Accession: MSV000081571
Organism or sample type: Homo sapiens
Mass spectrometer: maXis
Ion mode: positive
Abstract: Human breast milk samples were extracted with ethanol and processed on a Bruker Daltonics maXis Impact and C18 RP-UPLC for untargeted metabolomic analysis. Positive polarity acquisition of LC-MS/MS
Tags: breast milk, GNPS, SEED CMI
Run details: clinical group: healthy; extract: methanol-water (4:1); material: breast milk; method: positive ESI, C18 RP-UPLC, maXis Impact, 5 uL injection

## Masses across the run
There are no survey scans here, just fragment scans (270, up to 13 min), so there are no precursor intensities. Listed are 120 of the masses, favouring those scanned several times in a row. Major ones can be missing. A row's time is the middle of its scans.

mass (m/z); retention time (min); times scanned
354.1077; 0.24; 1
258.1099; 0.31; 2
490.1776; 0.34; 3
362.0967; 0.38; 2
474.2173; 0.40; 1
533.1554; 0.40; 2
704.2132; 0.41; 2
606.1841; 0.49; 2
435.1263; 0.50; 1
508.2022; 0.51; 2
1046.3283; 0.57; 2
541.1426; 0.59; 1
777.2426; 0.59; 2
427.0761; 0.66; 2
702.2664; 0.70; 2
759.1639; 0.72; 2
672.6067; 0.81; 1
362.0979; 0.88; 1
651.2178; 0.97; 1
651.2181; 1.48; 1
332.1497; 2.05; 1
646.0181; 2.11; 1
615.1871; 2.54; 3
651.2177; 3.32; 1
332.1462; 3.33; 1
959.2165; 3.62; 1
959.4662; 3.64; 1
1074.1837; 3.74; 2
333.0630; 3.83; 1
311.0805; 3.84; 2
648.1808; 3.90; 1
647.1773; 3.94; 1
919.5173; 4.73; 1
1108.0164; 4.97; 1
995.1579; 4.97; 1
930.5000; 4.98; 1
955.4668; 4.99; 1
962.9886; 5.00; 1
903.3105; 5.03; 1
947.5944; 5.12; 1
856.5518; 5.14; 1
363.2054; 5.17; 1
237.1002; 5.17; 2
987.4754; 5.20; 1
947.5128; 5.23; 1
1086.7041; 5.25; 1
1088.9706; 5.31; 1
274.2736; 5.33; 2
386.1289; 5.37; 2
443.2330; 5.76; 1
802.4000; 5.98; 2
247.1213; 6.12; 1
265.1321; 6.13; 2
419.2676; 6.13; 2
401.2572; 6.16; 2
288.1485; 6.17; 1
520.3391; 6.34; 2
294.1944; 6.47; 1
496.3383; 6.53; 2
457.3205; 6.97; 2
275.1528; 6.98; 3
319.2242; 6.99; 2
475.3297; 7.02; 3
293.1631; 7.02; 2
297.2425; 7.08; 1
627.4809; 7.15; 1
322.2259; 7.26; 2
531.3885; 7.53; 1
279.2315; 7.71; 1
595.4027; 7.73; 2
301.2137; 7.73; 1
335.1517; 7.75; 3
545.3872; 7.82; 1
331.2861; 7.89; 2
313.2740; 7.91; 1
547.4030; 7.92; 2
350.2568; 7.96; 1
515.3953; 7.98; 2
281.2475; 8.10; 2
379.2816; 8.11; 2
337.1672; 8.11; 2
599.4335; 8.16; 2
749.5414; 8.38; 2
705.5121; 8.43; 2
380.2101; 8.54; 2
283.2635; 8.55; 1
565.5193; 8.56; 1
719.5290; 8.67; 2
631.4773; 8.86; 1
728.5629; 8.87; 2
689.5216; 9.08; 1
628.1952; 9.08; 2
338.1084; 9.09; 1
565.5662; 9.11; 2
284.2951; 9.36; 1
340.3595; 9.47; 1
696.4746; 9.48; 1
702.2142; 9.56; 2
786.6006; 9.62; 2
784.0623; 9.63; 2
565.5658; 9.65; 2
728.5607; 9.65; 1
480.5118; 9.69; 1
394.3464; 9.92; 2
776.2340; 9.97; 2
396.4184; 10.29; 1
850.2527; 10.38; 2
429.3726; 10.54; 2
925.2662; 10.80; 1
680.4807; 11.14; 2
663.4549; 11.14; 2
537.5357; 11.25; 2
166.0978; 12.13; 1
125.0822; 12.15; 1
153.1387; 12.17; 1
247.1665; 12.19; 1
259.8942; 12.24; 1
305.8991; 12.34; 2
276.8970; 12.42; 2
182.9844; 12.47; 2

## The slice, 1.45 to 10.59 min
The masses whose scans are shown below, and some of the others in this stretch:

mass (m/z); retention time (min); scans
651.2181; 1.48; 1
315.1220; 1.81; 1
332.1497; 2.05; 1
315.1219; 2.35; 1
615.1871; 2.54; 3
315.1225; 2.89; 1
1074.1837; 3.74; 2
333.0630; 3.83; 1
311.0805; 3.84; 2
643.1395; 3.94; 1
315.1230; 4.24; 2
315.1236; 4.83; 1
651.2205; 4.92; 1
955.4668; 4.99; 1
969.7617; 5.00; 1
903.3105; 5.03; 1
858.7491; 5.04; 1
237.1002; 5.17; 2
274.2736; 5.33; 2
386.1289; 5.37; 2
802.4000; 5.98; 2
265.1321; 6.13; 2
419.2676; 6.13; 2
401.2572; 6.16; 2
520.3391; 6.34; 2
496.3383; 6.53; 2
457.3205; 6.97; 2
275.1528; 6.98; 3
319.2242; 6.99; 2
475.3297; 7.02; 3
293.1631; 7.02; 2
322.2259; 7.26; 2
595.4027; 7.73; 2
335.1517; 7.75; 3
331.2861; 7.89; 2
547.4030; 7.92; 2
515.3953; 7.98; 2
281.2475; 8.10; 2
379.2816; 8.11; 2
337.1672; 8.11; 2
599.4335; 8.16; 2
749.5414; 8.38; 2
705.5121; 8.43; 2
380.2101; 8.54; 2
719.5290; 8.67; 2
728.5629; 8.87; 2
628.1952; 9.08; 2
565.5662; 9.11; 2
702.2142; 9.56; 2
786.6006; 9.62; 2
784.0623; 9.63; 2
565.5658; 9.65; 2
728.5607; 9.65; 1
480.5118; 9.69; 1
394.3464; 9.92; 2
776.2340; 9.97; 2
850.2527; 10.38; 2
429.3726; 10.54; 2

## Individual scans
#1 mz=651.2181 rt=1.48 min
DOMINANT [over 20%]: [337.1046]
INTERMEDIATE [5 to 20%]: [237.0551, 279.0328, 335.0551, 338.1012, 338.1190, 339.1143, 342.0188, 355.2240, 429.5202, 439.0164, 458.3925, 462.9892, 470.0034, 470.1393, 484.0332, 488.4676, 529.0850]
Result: Tentative composition C36H36NaO10+. A better scan would help confirm this. (p = 0.53).
Peak formulas, by exact mass: 237.0551: C15H9O3+; 279.0328: C7H12NaO10+; 335.0551: C19H11O6+; 337.1046: C18H18NaO5+; 338.1012: C16H18O8+•

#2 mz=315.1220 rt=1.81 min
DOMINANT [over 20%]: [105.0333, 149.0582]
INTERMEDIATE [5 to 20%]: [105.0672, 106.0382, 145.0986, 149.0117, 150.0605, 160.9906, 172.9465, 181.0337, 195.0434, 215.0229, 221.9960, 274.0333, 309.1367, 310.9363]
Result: [M+H]+ of C18H18O5; best candidate, uncertain: Diethylene glycol dibenzoate, O=C(OCCOCCOC(=O)c1ccccc1)c1ccccc1. A better scan would help confirm this. (p = 0.67).
Possible structures for C18H18O5 [M+H]+ (probability): Diethylene glycol dibenzoate, O=C(OCCOCCOC(=O)c1ccccc1)c1ccccc1: 0.67; not listed: 0.33
Peak formulas, by exact mass: 105.0333: C7H5O+; 195.0434: C13H7O2+

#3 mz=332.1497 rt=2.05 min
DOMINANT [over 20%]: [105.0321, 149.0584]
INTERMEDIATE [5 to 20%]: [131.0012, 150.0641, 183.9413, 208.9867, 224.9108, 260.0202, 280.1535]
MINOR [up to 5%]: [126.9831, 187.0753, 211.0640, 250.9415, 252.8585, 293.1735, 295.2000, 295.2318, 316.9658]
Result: Composition C18H22NO5+; not identified further. A better scan would help confirm this.

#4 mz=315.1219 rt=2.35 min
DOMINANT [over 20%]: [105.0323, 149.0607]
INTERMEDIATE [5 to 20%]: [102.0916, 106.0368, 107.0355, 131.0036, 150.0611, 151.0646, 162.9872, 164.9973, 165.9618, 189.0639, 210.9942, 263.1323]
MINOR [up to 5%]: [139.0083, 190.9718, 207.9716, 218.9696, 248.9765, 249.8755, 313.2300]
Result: [M+H]+ of C18H18O5; best candidate, uncertain: Diethylene glycol dibenzoate, O=C(OCCOCCOC(=O)c1ccccc1)c1ccccc1. A better scan would help confirm this. (p = 0.65).
Possible structures for C18H18O5 [M+H]+ (probability): Diethylene glycol dibenzoate, O=C(OCCOCCOC(=O)c1ccccc1)c1ccccc1: 0.65; not listed: 0.35
Peak formulas, by exact mass: 149.0607: C9H9O2+

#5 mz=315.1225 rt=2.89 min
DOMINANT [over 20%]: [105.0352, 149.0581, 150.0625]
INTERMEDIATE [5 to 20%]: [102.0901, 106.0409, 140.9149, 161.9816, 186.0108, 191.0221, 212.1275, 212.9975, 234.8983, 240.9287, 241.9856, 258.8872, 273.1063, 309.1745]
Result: Composition C18H19O5+; not identified further. A better scan would help confirm this. Some main peaks are unassigned, so the spectrum may be mixed.

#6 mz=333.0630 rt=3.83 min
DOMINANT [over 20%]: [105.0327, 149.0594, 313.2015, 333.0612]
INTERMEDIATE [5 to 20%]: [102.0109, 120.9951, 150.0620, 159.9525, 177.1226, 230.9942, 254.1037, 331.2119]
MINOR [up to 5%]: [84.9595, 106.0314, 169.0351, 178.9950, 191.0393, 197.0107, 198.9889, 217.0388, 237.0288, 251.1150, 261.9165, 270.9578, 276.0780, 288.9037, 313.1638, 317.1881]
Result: [M+Na]+ of C12H14N4O4S; best candidate, uncertain: Sulfadimethoxine, COc1cc(NS(=O)(=O)c2ccc(N)cc2)nc(OC)n1. This ion alone may not settle the call. (p = 0.54).
Peak formulas, by exact mass: 105.0327: C7H5O+; 106.0314: C3H8NOS+; 120.9951: C3H5O3S+; 149.0594: C9H9O2+; 169.0351: C5H5N4O3+; 191.0393: C8H7N4S+; 197.0107: C4H6N4NaO2S+; 217.0388: C6H9N4O3S+; 230.9942: C7H4N4NaO2S+; 333.0612: C12H14N4NaO4S+ (precursor)

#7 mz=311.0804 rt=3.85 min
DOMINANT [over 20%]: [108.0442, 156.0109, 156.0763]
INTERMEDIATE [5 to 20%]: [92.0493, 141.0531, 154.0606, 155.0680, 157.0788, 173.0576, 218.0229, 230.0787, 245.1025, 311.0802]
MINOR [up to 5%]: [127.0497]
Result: Elutes with scan 6, and together they fit one molecule, C12H14N4O4S, as [M+Na]+ there and [M+H]+ here. Likely Sulfadimethoxine, COc1cc(NS(=O)(=O)c2ccc(N)cc2)nc(OC)n1 (C12H14N4O4S, [M+H]+). (p = 0.78). Likely class: Benzene and substituted derivatives.
Possible structures for C12H14N4O4S [M+H]+ (probability): Sulfadimethoxine, COc1cc(NS(=O)(=O)c2ccc(N)cc2)nc(OC)n1: 0.78; sulphamoprine, COc1cc(OC)nc(NS(=O)(=O)c2ccc(N)cc2)n1: 0.09; Sulfadoxine, COc1ncnc(NS(=O)(=O)c2ccc(N)cc2)c1OC: 0.05; not listed: 0.08
Peak formulas, by exact mass: 92.0493: C6H6N+ (*c1ccc(N)cc1); 108.0442: C6H6NO+; 127.0497: C5H7N2O2+; 154.0606: C6H8N3O2+ (*Nc1cc(OC)nc(OC)n1); 156.0109: C6H6NO2S+ (*S(=O)(=O)c1ccc(N)cc1); 156.0763: C6H10N3O2+ (*Nc1cc(OC)nc(OC)n1); 173.0576: C9H7N3O+•; 218.0229: C6H8N3O4S+ (*S(=O)(=O)Nc1cc(OC)nc(OC)n1); 245.1025: C12H13N4O2+ (H2O2S lost); 311.0802: C12H15N4O4S+ (precursor)

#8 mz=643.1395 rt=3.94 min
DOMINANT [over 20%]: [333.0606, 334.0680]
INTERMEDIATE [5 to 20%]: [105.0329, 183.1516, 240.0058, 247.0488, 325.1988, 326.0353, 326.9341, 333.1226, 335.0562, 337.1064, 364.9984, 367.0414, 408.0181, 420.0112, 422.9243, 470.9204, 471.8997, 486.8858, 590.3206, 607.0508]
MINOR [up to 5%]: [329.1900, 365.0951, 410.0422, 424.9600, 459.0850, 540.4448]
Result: Tentative composition C24H28N8NaO8S2+. A better scan would help confirm this. (p = 0.63).
Peak formulas, by exact mass: 105.0329: C7H5O+

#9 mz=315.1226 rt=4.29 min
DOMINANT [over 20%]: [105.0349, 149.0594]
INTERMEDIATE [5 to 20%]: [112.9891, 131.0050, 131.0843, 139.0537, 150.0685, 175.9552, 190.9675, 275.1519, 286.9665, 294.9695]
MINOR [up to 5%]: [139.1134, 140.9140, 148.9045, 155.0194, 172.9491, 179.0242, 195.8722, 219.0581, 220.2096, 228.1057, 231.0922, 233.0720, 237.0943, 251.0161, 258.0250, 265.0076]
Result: [M+H]+ of C18H18O5; probably Diethylene glycol dibenzoate, O=C(OCCOCCOC(=O)c1ccccc1)c1ccccc1 or a near isomer. (p = 0.76).
Possible structures for C18H18O5 [M+H]+ (probability): Diethylene glycol dibenzoate, O=C(OCCOCCOC(=O)c1ccccc1)c1ccccc1: 0.47; not listed: 0.53
Peak formulas, by exact mass: 139.0537: C11H7+; 149.0594: C9H9O2+; 150.0685: C9H10O2+•

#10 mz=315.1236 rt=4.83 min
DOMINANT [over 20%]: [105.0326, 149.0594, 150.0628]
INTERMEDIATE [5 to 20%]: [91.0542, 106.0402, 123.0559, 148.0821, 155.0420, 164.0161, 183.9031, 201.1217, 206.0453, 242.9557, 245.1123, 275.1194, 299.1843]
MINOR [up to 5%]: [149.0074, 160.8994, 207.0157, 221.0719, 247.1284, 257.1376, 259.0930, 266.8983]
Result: [M+H]+ of C18H18O5; probably Diethylene glycol dibenzoate, O=C(OCCOCCOC(=O)c1ccccc1)c1ccccc1 or a near isomer. (p = 0.85).
Possible structures for C18H18O5 [M+H]+ (probability): Diethylene glycol dibenzoate, O=C(OCCOCCOC(=O)c1ccccc1)c1ccccc1: 0.44; not listed: 0.56
Peak formulas, by exact mass: 91.0542: C7H7+; 105.0326: C7H5O+; 149.0594: C9H9O2+

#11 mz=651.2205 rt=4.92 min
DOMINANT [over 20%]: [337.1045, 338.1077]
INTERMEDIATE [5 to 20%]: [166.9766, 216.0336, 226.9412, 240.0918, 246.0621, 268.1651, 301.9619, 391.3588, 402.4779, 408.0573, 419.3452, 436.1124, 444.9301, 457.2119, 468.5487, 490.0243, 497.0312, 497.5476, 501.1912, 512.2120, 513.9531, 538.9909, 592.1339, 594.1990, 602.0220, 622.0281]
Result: [2M+Na]+ of C18H18O5; best candidate, uncertain: Diethylene glycol dibenzoate, O=C(OCCOCCOC(=O)c1ccccc1)c1ccccc1. This ion alone may not settle the call. (p = 0.67).
Peak formulas, by exact mass: 337.1045: C18H18NaO5+; 457.2119: C31H30NaO2+; 501.1912: C30H29O7+

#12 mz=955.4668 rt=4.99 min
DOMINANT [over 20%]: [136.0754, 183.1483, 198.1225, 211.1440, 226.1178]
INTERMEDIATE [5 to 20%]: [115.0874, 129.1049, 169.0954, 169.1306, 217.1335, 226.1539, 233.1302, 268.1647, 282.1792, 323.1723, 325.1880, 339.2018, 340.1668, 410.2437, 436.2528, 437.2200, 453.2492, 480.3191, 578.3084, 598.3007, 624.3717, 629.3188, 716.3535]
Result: By mass alone: 115.0874 C5H11N2O+.

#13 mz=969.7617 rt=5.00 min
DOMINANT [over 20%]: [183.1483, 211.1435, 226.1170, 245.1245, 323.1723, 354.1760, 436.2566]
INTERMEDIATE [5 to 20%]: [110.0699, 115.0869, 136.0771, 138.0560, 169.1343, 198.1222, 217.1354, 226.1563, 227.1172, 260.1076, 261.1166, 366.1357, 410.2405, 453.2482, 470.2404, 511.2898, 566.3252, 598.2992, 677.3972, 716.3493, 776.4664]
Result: By mass alone: 169.1343 C9H17N2O+, 115.0869 C5H11N2O+.

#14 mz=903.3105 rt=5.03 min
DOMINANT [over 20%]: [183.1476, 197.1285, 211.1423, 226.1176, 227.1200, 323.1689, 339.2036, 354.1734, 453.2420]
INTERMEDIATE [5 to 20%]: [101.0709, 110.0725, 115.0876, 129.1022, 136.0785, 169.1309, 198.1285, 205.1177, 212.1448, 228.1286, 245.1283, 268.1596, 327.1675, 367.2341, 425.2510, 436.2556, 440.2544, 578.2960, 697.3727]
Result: By mass alone: 101.0709 C4H9N2O+.

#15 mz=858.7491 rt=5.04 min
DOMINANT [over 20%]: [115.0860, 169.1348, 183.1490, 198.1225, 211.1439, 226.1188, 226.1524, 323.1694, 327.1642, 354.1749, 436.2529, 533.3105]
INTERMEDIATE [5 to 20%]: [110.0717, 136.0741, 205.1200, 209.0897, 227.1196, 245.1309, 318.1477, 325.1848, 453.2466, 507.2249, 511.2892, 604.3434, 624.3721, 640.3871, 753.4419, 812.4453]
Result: By mass alone: 115.0860 C5H11N2O+.

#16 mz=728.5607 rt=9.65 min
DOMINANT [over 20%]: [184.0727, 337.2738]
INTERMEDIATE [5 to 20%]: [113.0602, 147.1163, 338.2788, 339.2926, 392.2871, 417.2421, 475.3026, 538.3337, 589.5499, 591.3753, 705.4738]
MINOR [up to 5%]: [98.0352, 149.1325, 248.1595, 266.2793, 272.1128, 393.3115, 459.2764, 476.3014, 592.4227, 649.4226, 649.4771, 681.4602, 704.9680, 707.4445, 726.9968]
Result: Tentative composition C41H79NO7P+. (p = 0.65). Likely class: Glycerophospholipids.
Peak formulas, by exact mass: 113.0602: C6H9O2+; 147.1163: C11H15+; 149.1325: C11H17+; 184.0727: C5H15NO4P+; 337.2738: C21H37O3+; 339.2926: C24H37N+•; 393.3115: C21H46O4P+; 417.2421: C21H38O6P+

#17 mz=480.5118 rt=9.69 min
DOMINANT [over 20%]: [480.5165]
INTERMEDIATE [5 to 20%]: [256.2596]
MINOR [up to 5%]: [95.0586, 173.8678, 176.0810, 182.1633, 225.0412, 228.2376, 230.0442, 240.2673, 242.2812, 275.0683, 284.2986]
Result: Tentative composition C32H66NO+. A better scan would help confirm this.

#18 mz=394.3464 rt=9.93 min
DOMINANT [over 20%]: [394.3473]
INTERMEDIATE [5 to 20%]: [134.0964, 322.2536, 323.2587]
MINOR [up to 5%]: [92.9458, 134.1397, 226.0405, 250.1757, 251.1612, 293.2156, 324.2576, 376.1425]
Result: [M+H]+ of C28H43N; probably DODPA, CC(C)(C)CC(C)(C)c1ccc(Nc2ccc(C(C)(C)CC(C)(C)C)cc2)cc1 or a near isomer. A better scan would help confirm this. (p = 0.76).
Possible structures for C28H43N [M+H]+ (probability): DODPA, CC(C)(C)CC(C)(C)c1ccc(Nc2ccc(C(C)(C)CC(C)(C)C)cc2)cc1: 0.43; CCCCCC(C)(C)c1ccc(Nc2ccc(C(C)(C)CCCCC)cc2)cc1: 0.12; CCC(C)(C)C(C)(C)c1ccc(Nc2ccc(C(C)(C)C(C)(C)CC)cc2)cc1: 0.04; CCCC(C)C(C)(C)c1ccc(Nc2ccc(C(C)(C)C(C)CCC)cc2)cc1: 0.03; not listed: 0.38
Peak formulas, by exact mass: 134.0964: C9H12N+; 322.2536: C23H32N+ (C5H12 lost); 394.3473: C28H44N+ (precursor)

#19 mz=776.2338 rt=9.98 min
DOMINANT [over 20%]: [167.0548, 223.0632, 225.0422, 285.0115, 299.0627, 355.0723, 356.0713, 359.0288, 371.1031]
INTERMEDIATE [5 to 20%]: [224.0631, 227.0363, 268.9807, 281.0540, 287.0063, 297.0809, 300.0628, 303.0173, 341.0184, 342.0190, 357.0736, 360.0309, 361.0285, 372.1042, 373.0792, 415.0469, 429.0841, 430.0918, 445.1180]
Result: Likely siloxane background ion. (p = 0.95)

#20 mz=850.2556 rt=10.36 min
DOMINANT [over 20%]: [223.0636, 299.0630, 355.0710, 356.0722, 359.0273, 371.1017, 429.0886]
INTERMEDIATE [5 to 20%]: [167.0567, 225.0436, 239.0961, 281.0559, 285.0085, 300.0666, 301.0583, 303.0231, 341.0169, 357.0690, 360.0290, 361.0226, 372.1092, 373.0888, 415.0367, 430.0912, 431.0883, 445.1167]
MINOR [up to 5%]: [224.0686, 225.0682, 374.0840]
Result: Likely siloxane background ion. (p = 0.95)

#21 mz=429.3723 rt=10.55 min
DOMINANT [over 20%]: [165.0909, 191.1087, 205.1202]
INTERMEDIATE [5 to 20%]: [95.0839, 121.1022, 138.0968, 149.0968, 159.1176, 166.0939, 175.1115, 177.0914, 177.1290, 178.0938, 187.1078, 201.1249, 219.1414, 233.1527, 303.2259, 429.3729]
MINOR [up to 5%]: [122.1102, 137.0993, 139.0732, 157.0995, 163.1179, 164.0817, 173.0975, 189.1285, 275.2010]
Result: Composition C29H49O2+; not identified further. A better scan would help confirm this. (p = 0.97).
Peak formulas, by exact mass: 121.1022: C9H13+; 149.0968: C10H13O+; 159.1176: C12H15+; 165.0909: C10H13O2+; 175.1115: C12H15O+; 177.0914: C11H13O2+; 233.1527: C15H21O2+; 275.2010: C18H27O2+; 429.3729: C29H49O2+ (precursor)

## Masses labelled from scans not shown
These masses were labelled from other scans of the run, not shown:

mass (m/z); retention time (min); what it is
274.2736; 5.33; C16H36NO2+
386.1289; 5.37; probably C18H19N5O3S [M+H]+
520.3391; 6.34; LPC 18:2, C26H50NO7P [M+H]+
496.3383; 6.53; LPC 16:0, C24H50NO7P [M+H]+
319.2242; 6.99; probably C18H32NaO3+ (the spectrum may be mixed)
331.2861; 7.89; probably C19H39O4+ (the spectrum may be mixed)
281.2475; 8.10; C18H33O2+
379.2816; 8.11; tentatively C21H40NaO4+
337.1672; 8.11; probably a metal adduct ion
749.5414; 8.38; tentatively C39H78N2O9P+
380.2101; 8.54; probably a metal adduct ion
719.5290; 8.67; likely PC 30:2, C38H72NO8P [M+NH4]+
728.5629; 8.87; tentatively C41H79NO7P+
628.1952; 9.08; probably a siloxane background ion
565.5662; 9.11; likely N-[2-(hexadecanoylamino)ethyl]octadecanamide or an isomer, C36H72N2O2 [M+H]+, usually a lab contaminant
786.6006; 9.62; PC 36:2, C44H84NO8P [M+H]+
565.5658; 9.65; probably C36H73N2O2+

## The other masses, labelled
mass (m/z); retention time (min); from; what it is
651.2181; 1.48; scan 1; tentatively C36H36NaO10+
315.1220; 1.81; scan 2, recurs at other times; tentatively Diethylene glycol dibenzoate, C18H18O5 [M+H]+, usually a lab contaminant (perhaps background, or a peak's tail)
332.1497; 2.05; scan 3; probably C18H22NO5+
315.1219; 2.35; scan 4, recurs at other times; tentatively Diethylene glycol dibenzoate, C18H18O5 [M+H]+, usually a lab contaminant (perhaps background, or a peak's tail)
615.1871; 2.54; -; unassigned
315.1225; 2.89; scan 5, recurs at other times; probably C18H19O5+ (the spectrum may be mixed) (perhaps background, or a peak's tail)
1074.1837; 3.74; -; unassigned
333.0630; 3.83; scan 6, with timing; probably [M+Na]+ of the molecule that gives 311.0805 (likely Sulfadimethoxine), often an added standard
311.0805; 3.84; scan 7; likely Sulfadimethoxine, C12H14N4O4S [M+H]+, often an added standard
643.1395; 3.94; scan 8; tentatively C24H28N8NaO8S2+
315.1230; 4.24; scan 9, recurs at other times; likely Diethylene glycol dibenzoate or an isomer, C18H18O5 [M+H]+, usually a lab contaminant (perhaps background, or a peak's tail)
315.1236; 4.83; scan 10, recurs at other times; likely Diethylene glycol dibenzoate or an isomer, C18H18O5 [M+H]+, usually a lab contaminant (perhaps background, or a peak's tail)
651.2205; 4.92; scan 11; tentatively Diethylene glycol dibenzoate, C18H18O5 [2M+Na]+, usually a lab contaminant
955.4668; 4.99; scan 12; unassigned
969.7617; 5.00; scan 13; unassigned
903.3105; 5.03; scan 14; unassigned
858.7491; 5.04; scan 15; unassigned
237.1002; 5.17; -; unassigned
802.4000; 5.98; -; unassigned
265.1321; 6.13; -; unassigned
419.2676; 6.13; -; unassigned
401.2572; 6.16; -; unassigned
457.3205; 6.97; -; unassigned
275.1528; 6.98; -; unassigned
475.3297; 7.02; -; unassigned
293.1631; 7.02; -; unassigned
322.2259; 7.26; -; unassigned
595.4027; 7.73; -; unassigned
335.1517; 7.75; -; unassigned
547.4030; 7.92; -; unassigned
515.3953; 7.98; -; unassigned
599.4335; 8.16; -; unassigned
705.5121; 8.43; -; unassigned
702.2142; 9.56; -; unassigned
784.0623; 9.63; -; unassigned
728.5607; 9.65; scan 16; tentatively C41H79NO7P+
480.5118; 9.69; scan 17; tentatively C32H66NO+
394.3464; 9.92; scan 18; likely DODPA or an isomer, C28H43N [M+H]+, usually a lab contaminant
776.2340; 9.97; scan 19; probably a siloxane background ion
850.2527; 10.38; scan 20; probably a siloxane background ion
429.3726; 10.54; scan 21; probably C29H49O2+

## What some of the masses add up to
- At 3.84 min, 2 masses probably come from one molecule, likely Sulfadimethoxine (C12H14N4O4S), often an added standard: 311.0805 [M+H]+ and 333.0630 [M+Na]+.